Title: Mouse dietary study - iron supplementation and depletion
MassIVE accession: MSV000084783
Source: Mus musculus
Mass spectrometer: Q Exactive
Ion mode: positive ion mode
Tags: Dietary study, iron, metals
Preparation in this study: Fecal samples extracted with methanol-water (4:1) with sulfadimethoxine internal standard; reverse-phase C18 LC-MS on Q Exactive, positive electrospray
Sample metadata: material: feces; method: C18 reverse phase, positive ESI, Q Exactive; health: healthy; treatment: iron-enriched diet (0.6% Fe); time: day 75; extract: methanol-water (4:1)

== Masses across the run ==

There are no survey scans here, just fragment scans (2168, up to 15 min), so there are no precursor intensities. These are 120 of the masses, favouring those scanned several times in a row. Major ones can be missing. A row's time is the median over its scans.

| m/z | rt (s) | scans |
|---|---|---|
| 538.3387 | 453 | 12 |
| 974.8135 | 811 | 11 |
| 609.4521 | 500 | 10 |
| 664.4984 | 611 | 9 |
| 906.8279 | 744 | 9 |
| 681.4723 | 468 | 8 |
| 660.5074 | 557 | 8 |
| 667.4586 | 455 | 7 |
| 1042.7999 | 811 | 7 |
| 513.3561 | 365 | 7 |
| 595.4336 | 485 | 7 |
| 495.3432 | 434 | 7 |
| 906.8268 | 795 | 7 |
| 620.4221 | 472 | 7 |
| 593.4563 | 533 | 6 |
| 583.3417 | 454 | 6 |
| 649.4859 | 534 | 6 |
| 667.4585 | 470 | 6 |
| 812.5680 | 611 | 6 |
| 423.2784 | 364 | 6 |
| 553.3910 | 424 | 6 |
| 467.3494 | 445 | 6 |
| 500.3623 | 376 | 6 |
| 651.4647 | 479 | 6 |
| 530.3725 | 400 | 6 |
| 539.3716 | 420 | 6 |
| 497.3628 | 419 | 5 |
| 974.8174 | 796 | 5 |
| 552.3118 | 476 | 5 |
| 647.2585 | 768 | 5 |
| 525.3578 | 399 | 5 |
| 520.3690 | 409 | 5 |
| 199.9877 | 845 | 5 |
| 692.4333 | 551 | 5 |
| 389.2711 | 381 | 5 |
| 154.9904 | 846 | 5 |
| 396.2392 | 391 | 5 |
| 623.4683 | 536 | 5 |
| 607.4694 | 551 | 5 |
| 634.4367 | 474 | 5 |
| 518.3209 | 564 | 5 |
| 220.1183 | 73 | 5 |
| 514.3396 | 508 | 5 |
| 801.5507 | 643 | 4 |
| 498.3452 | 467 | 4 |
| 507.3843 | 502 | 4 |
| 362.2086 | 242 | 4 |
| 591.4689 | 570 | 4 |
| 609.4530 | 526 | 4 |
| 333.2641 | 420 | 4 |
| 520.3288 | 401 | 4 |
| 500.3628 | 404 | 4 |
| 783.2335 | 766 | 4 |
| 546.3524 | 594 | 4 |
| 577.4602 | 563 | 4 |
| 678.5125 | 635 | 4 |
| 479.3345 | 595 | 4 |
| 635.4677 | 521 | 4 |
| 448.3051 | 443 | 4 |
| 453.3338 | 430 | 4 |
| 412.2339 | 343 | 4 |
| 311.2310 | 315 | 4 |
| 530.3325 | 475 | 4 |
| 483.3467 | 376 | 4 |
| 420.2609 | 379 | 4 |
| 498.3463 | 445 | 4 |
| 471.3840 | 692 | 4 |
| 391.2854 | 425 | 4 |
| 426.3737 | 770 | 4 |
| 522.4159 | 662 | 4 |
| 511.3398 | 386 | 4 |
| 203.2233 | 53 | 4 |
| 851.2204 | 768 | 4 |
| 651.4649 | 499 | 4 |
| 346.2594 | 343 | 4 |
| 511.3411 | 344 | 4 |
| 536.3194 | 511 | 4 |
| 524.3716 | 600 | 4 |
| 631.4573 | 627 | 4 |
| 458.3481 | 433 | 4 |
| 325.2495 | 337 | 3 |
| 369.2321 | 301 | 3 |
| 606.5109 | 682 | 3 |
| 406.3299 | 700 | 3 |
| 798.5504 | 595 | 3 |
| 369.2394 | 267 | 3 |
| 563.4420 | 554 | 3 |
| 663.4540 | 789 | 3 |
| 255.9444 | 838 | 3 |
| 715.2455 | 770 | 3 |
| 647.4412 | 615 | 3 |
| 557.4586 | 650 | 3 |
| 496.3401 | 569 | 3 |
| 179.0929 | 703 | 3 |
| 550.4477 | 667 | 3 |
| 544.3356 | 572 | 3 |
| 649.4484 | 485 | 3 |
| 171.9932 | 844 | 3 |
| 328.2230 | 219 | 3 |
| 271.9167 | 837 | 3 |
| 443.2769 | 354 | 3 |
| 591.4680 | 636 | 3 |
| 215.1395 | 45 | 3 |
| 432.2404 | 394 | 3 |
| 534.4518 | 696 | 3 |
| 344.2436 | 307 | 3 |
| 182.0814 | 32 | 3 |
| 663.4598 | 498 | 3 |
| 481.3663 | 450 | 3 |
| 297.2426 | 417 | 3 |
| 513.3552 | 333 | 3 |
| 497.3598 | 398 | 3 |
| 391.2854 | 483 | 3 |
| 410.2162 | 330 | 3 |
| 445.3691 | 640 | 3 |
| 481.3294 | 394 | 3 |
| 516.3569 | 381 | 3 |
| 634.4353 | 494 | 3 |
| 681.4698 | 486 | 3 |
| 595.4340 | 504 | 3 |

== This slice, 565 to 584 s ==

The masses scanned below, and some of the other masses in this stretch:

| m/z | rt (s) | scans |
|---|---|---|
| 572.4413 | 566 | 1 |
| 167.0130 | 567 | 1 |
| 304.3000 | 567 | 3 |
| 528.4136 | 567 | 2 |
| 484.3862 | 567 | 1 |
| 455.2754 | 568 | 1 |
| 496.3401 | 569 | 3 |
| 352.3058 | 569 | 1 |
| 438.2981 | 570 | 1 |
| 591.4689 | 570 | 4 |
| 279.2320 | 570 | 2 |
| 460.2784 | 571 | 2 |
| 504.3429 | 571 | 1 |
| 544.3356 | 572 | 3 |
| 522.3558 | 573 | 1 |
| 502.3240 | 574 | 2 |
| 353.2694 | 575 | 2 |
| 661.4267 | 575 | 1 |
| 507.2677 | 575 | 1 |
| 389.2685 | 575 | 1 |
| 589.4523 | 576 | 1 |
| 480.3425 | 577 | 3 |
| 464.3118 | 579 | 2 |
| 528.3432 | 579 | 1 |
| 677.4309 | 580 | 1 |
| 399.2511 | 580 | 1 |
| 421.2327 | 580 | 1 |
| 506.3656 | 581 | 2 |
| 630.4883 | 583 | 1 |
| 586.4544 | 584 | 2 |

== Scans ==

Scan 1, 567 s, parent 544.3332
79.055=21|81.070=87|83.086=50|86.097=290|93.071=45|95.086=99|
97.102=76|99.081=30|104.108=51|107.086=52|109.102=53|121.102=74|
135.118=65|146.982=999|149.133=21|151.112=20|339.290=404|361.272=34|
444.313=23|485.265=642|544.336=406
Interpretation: Fragments with one fitting formula: 135.118 C10H15+, 121.102 C9H13+, 109.102 C8H13+, 107.086 C8H11+, 104.108 C5H14NO+, 97.102 C7H13+, 95.086 C7H11+, 86.097 C5H12N+, 83.086 C6H11+, 81.070 C6H9+. Commonly read as 86.097 (leucine or isoleucine immonium), though other structures fit. No formula scored well. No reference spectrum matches.

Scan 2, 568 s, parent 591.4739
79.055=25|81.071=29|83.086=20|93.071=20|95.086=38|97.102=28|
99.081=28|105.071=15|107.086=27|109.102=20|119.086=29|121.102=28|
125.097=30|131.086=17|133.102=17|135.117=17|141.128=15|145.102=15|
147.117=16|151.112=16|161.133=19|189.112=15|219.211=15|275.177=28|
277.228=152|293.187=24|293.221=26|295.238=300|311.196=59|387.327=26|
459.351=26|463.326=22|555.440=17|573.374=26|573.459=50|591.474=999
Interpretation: Best ion formula, uncertain: C35H63N2O5+. (p = 0.53).
Annotated peaks:
  79.055 = C6H7+
  81.071 = C6H9+
  83.086 = C6H11+
  93.071 = C7H9+
  95.086 = C7H11+
  97.102 = C7H13+
  99.081 = C6H11O+
  105.071 = C8H9+
  107.086 = C8H11+
  109.102 = C8H13+
  119.086 = C9H11+
  121.102 = C9H13+
  125.097 = C8H13O+
  131.086 = C10H11+
  133.102 = C10H13+
  135.117 = C10H15+
  141.128 = C9H17O+
  145.102 = C11H13+
  147.117 = C11H15+
  151.112 = C10H15O+
  161.133 = C12H17+
  189.112 = C9H17O4+
  219.211 = C16H27+
  275.177 = C16H23N2O2+
  277.228 = C17H29N2O+
  293.187 = C16H25N2O3+
  295.238 = C17H31N2O2+
  387.327 = C26H43O2+
  591.474 = C35H63N2O5+ (precursor)

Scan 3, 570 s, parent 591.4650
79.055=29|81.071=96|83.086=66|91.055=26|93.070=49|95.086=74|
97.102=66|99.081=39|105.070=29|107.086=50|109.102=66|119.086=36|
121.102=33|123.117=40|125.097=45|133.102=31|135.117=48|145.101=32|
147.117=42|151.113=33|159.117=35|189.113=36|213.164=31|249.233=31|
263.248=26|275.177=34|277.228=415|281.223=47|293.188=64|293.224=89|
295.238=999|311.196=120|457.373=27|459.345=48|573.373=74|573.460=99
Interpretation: Fragments with one fitting formula: 109.102 C8H13+, 97.102 C7H13+, 95.086 C7H11+, 83.086 C6H11+, 81.071 C6H9+. No formula scored well. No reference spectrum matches.

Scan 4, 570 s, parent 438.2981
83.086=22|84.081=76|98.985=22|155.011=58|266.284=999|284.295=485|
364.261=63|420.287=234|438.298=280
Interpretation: C21H44NO6P, seen as [M+H]+: LPE O-16:1. The chain is known only by its carbons and double bonds. Belongs to ether lysophosphatidylethanolamine.
Annotated peaks:
  83.086 = C6H11+
  84.081 = C5H10N+
  98.985 = H4O4P+
  155.011 = C3H8O5P+
  266.284 = C18H36N+
  284.295 = C18H38NO+
  364.261 = C18H39NO4P+
  420.287 = C21H43NO5P+
  438.298 = C21H45NO6P+ (precursor)

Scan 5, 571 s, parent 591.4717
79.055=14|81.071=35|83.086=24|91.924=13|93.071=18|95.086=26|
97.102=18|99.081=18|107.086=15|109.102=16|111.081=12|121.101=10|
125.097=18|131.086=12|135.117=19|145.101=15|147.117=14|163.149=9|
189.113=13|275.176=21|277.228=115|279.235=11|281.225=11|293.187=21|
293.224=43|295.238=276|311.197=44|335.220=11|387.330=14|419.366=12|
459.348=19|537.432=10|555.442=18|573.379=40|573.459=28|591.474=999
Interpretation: Best ion formula, uncertain: C35H63N2O5+. (p = 0.53).
Annotated peaks:
  79.055 = C6H7+
  81.071 = C6H9+
  83.086 = C6H11+
  93.071 = C7H9+
  95.086 = C7H11+
  97.102 = C7H13+
  99.081 = C6H11O+
  107.086 = C8H11+
  109.102 = C8H13+
  111.081 = C7H11O+
  125.097 = C8H13O+
  131.086 = C10H11+
  135.117 = C10H15+
  145.101 = C11H13+
  147.117 = C11H15+
  189.113 = C9H17O4+
  275.176 = C16H23N2O2+
  277.228 = C17H29N2O+
  293.187 = C16H25N2O3+
  293.224 = C17H29N2O2+
  295.238 = C17H31N2O2+
  311.197 = C16H27N2O4+
  419.366 = C26H47N2O2+
  459.348 = C29H47O4+
  591.474 = C35H63N2O5+ (precursor)

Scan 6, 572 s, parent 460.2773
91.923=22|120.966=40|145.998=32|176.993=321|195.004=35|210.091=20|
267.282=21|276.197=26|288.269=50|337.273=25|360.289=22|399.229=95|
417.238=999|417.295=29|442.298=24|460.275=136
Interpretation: Comes out with scan 4, and together they fit one molecule, C21H44NO6P, as [M+H]+ there and [M+Na]+ here. Tentatively the lipid LPE O-16:1 (C21H44NO6P, [M+Na]+). (p = 0.53).
Annotated peaks:
  176.993 = C3H7NaO5P+
  288.269 = C20H34N+
  399.229 = C19H37NaO5P+
  417.238 = C19H39NaO6P+

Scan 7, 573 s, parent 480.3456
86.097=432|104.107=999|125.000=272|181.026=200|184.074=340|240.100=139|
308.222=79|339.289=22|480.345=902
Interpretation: Ion C24H51NO6P+, likely [M+H]+ of C24H50NO6P; structure open. (p = 0.97). Class: Glycerophospholipids.
Annotated peaks:
  86.097 = C5H12N+
  104.107 = C5H14NO+
  125.000 = C2H6O4P+
  181.026 = C5H10O5P+
  184.074 = C5H15NO4P+
  240.100 = C8H19NO5P+
  480.345 = C24H51NO6P+ (precursor)

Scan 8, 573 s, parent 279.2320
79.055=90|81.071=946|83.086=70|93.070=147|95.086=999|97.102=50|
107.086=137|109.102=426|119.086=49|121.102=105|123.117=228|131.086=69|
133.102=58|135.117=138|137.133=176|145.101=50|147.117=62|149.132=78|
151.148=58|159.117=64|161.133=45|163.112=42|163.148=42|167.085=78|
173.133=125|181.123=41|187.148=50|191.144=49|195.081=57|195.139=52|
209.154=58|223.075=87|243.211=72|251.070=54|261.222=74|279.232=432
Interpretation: FA 18:3, C18H30O2, [M+H]+ (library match). Compound class: fatty acid.
Annotated peaks:
  79.055 = C6H7+
  81.071 = C6H9+
  83.086 = C6H11+
  93.070 = C7H9+
  95.086 = C7H11+
  97.102 = C7H13+
  107.086 = C8H11+
  109.102 = C8H13+
  119.086 = C9H11+
  121.102 = C9H13+
  123.117 = C9H15+
  131.086 = C10H11+
  133.102 = C10H13+
  135.117 = C10H15+
  137.133 = C10H17+
  145.101 = C11H13+
  147.117 = C11H15+
  149.132 = C11H17+
  151.148 = C11H19+
  161.133 = C12H17+
  163.112 = C11H15O+
  163.148 = C12H19+
  181.123 = C11H17O2+
  191.144 = C13H19O+
  195.139 = C12H19O2+
  209.154 = C13H21O2+
  261.222 = C18H29O+
  279.232 = C18H31O2+ (precursor)

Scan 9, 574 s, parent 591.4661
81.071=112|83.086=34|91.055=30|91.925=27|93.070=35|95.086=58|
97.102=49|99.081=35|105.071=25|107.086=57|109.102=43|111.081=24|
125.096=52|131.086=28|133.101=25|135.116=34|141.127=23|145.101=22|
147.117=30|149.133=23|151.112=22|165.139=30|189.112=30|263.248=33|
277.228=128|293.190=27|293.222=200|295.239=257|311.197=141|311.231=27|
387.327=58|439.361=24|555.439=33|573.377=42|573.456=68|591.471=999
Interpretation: Neutral losses: H2O to 573.456. Fragments with one fitting formula: 165.139 C10H17N2+, 149.133 C11H17+, 147.117 C11H15+, 145.101 C11H13+, 133.101 C10H13+, 131.086 C10H11+, 111.081 C7H11O+, 109.102 C8H13+, 107.086 C8H11+, 105.071 C8H9+, 99.081 C6H11O+, 97.102 C7H13+, 95.086 C7H11+, 93.070 C7H9+, 91.055 C7H7+, 83.086 C6H11+, 81.071 C6H9+. No formula scored well. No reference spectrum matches.

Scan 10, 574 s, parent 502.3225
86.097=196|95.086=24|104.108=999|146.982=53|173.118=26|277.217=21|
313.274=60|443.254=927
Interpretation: Comes out with scan 7, and together they fit one molecule, C24H50NO6P, as [M+H]+ there and [M+Na]+ here. From this scan alone: Fragments with one fitting formula: 104.108 C5H14NO+, 86.097 C5H12N+. Commonly read as 104.108 (choline), 86.097 (leucine or isoleucine immonium), though other structures fit. No formula scored well. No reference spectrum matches.

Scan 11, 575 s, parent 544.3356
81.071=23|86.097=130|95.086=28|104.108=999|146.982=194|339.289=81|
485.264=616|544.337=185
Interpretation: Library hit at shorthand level: LPC 18:1 | C26H52NO7P | [M+Na]+. Compound class: lysophosphatidylcholine.
Annotated peaks:
  81.071 = C6H9+
  86.097 = C5H12N+
  95.086 = C7H11+
  104.108 = C5H14NO+
  146.982 = C2H5NaO4P+
  485.264 = C23H43NaO7P+
  544.337 = C26H52NNaO7P+ (precursor)

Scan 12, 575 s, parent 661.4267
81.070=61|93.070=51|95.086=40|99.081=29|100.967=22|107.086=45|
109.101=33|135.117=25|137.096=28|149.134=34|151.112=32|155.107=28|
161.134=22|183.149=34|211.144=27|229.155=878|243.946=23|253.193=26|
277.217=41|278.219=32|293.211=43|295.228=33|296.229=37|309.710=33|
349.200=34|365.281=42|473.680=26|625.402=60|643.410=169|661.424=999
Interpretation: Fragments with one fitting formula: 107.086 C8H11+, 93.070 C7H9+, 81.070 C6H9+. No formula scored well. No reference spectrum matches.

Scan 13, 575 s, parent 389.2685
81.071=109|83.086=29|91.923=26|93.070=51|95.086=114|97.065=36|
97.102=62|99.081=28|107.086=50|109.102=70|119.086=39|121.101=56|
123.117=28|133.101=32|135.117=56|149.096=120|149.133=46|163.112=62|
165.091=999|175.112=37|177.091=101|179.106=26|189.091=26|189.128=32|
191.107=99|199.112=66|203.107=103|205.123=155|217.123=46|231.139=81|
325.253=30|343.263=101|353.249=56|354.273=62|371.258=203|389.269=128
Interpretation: Composition C24H37O4+; not identified further. (p = 1.00). Class: Prenol lipids.
Annotated peaks:
  81.071 = C6H9+
  93.070 = C7H9+
  95.086 = C7H11+
  97.102 = C7H13+
  107.086 = C8H11+
  109.102 = C8H13+
  121.101 = C9H13+
  135.117 = C10H15+
  149.096 = C10H13O+
  149.133 = C11H17+
  163.112 = C11H15O+
  165.091 = C10H13O2+
  177.091 = C11H13O2+
  191.107 = C12H15O2+
  199.112 = C14H15O+
  203.107 = C13H15O2+
  205.123 = C13H17O2+
  217.123 = C14H17O2+
  231.139 = C15H19O2+
  343.263 = C23H35O2+
  353.249 = C24H33O2+
  371.258 = C24H35O3+
  389.269 = C24H37O4+ (precursor)

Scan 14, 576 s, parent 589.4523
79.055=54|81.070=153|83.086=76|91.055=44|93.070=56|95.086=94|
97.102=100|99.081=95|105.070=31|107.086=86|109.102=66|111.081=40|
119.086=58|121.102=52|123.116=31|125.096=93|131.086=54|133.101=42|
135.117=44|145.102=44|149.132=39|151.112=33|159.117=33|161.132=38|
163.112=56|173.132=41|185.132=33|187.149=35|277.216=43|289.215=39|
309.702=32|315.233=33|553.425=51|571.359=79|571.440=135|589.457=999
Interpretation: Fragments with one fitting formula: 161.132 C12H17+, 159.117 C12H15+, 149.132 C11H17+, 145.102 C11H13+, 135.117 C10H15+, 133.101 C10H13+, 131.086 C10H11+, 121.102 C9H13+, 119.086 C9H11+, 111.081 C7H11O+, 109.102 C8H13+, 107.086 C8H11+, 105.070 C8H9+, 99.081 C6H11O+, 97.102 C7H13+, 95.086 C7H11+, 93.070 C7H9+, 91.055 C7H7+, 83.086 C6H11+, 81.070 C6H9+, 79.055 C6H7+. Commonly read as 91.055 (benzyl or tropylium), though other structures fit. No formula scored well. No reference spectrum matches.

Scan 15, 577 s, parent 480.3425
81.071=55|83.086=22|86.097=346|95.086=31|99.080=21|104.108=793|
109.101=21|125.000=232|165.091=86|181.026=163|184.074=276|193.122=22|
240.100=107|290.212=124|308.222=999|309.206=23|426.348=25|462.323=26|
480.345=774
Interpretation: Formula only (level 4): C24H50NO6P, [M+H]+.
Annotated peaks:
  81.071 = C6H9+
  86.097 = C5H12N+
  104.108 = C5H14NO+
  125.000 = C2H6O4P+
  165.091 = C10H13O2+
  181.026 = C5H10O5P+
  184.074 = C5H15NO4P+
  240.100 = C8H19NO5P+
  480.345 = C24H51NO6P+ (precursor)

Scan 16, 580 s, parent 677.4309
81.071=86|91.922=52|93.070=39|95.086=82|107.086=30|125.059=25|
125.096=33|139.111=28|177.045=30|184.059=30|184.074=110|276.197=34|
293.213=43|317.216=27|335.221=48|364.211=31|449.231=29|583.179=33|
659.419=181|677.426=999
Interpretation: Fragments with one fitting formula: 107.086 C8H11+, 95.086 C7H11+, 93.070 C7H9+, 81.071 C6H9+. No formula scored well. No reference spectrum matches.

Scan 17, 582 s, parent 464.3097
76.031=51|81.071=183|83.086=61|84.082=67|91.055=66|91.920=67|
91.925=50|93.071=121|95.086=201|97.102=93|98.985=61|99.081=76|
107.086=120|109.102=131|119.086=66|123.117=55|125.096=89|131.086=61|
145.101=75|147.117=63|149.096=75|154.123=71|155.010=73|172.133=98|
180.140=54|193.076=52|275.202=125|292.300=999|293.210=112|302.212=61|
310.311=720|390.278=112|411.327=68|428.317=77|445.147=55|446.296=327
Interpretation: Fragments with one fitting formula: 154.123 C9H16NO+, 147.117 C11H15+, 131.086 C10H11+, 123.117 C9H15+, 119.086 C9H11+, 109.102 C8H13+, 107.086 C8H11+, 99.081 C6H11O+, 97.102 C7H13+, 95.086 C7H11+, 93.071 C7H9+, 91.055 C7H7+, 84.082 C5H10N+, 83.086 C6H11+, 81.071 C6H9+. No formula scored well. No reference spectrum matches.

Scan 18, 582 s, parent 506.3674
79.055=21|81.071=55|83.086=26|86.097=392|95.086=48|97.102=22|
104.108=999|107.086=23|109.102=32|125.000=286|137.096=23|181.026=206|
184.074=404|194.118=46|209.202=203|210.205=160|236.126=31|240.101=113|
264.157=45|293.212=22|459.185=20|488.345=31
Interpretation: Fragments with one fitting formula: 104.108 C5H14NO+, 86.097 C5H12N+, 81.071 C6H9+. Commonly read as 104.108 (choline), though other structures fit. No formula scored well. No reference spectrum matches.

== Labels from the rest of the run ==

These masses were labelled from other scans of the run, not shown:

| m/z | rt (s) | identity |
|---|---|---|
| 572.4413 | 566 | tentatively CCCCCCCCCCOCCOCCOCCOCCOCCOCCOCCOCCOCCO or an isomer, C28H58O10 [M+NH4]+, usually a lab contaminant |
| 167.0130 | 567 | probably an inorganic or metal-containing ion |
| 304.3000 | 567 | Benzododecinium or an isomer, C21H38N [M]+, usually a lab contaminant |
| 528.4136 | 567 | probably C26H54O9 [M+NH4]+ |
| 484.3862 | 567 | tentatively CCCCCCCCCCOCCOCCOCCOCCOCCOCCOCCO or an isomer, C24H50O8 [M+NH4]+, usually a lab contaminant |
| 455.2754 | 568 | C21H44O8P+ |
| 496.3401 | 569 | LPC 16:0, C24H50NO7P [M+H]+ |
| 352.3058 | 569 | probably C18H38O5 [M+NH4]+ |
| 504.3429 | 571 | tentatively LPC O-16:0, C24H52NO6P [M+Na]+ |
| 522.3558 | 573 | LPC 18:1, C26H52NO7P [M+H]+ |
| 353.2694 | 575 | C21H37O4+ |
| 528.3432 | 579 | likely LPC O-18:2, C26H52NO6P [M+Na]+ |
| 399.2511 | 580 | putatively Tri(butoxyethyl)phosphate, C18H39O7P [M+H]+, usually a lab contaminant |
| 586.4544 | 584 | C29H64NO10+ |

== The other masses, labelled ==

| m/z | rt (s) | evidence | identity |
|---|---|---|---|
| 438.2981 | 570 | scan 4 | putatively LPE O-16:1, C21H44NO6P [M+H]+ |
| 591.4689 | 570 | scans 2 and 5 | tentatively C35H63N2O5+ |
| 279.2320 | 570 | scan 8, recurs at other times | putatively FA 18:3, C18H30O2 [M+H]+ (perhaps background, or a peak's tail) |
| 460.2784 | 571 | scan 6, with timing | probably [M+Na]+ of the molecule that gives 438.2981 (putatively LPE O-16:1) |
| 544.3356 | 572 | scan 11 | putatively LPC 18:1, C26H52NO7P [M+Na]+ |
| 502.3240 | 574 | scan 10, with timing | probably [M+Na]+ of the molecule that gives 480.3425 (C24H50NO6P) |
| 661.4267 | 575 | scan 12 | unknown |
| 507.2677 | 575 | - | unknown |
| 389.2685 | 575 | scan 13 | C24H37O4+ |
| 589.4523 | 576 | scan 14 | unknown |
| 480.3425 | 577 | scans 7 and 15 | probably C24H50NO6P [M+H]+ |
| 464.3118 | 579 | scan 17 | unknown |
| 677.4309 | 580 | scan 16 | unknown |
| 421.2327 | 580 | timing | probably [M+Na]+ of the molecule that gives 399.2511 (putatively Tri(butoxyethyl)phosphate), usually a lab contaminant |
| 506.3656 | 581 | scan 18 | unknown |
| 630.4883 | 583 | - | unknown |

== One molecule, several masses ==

- At 570 s, 2 masses probably come from one molecule, putatively LPE O-16:1 (C21H44NO6P): 438.2981 [M+H]+ and 460.2784 [M+Na]+.
- At 577 s, 2 masses probably come from one molecule, C24H50NO6P: 480.3425 [M+H]+ and 502.3240 [M+Na]+.
- At 580 s, 2 masses probably come from one molecule, putatively Tri(butoxyethyl)phosphate (C18H39O7P), usually a lab contaminant: 399.2511 [M+H]+ and 421.2327 [M+Na]+.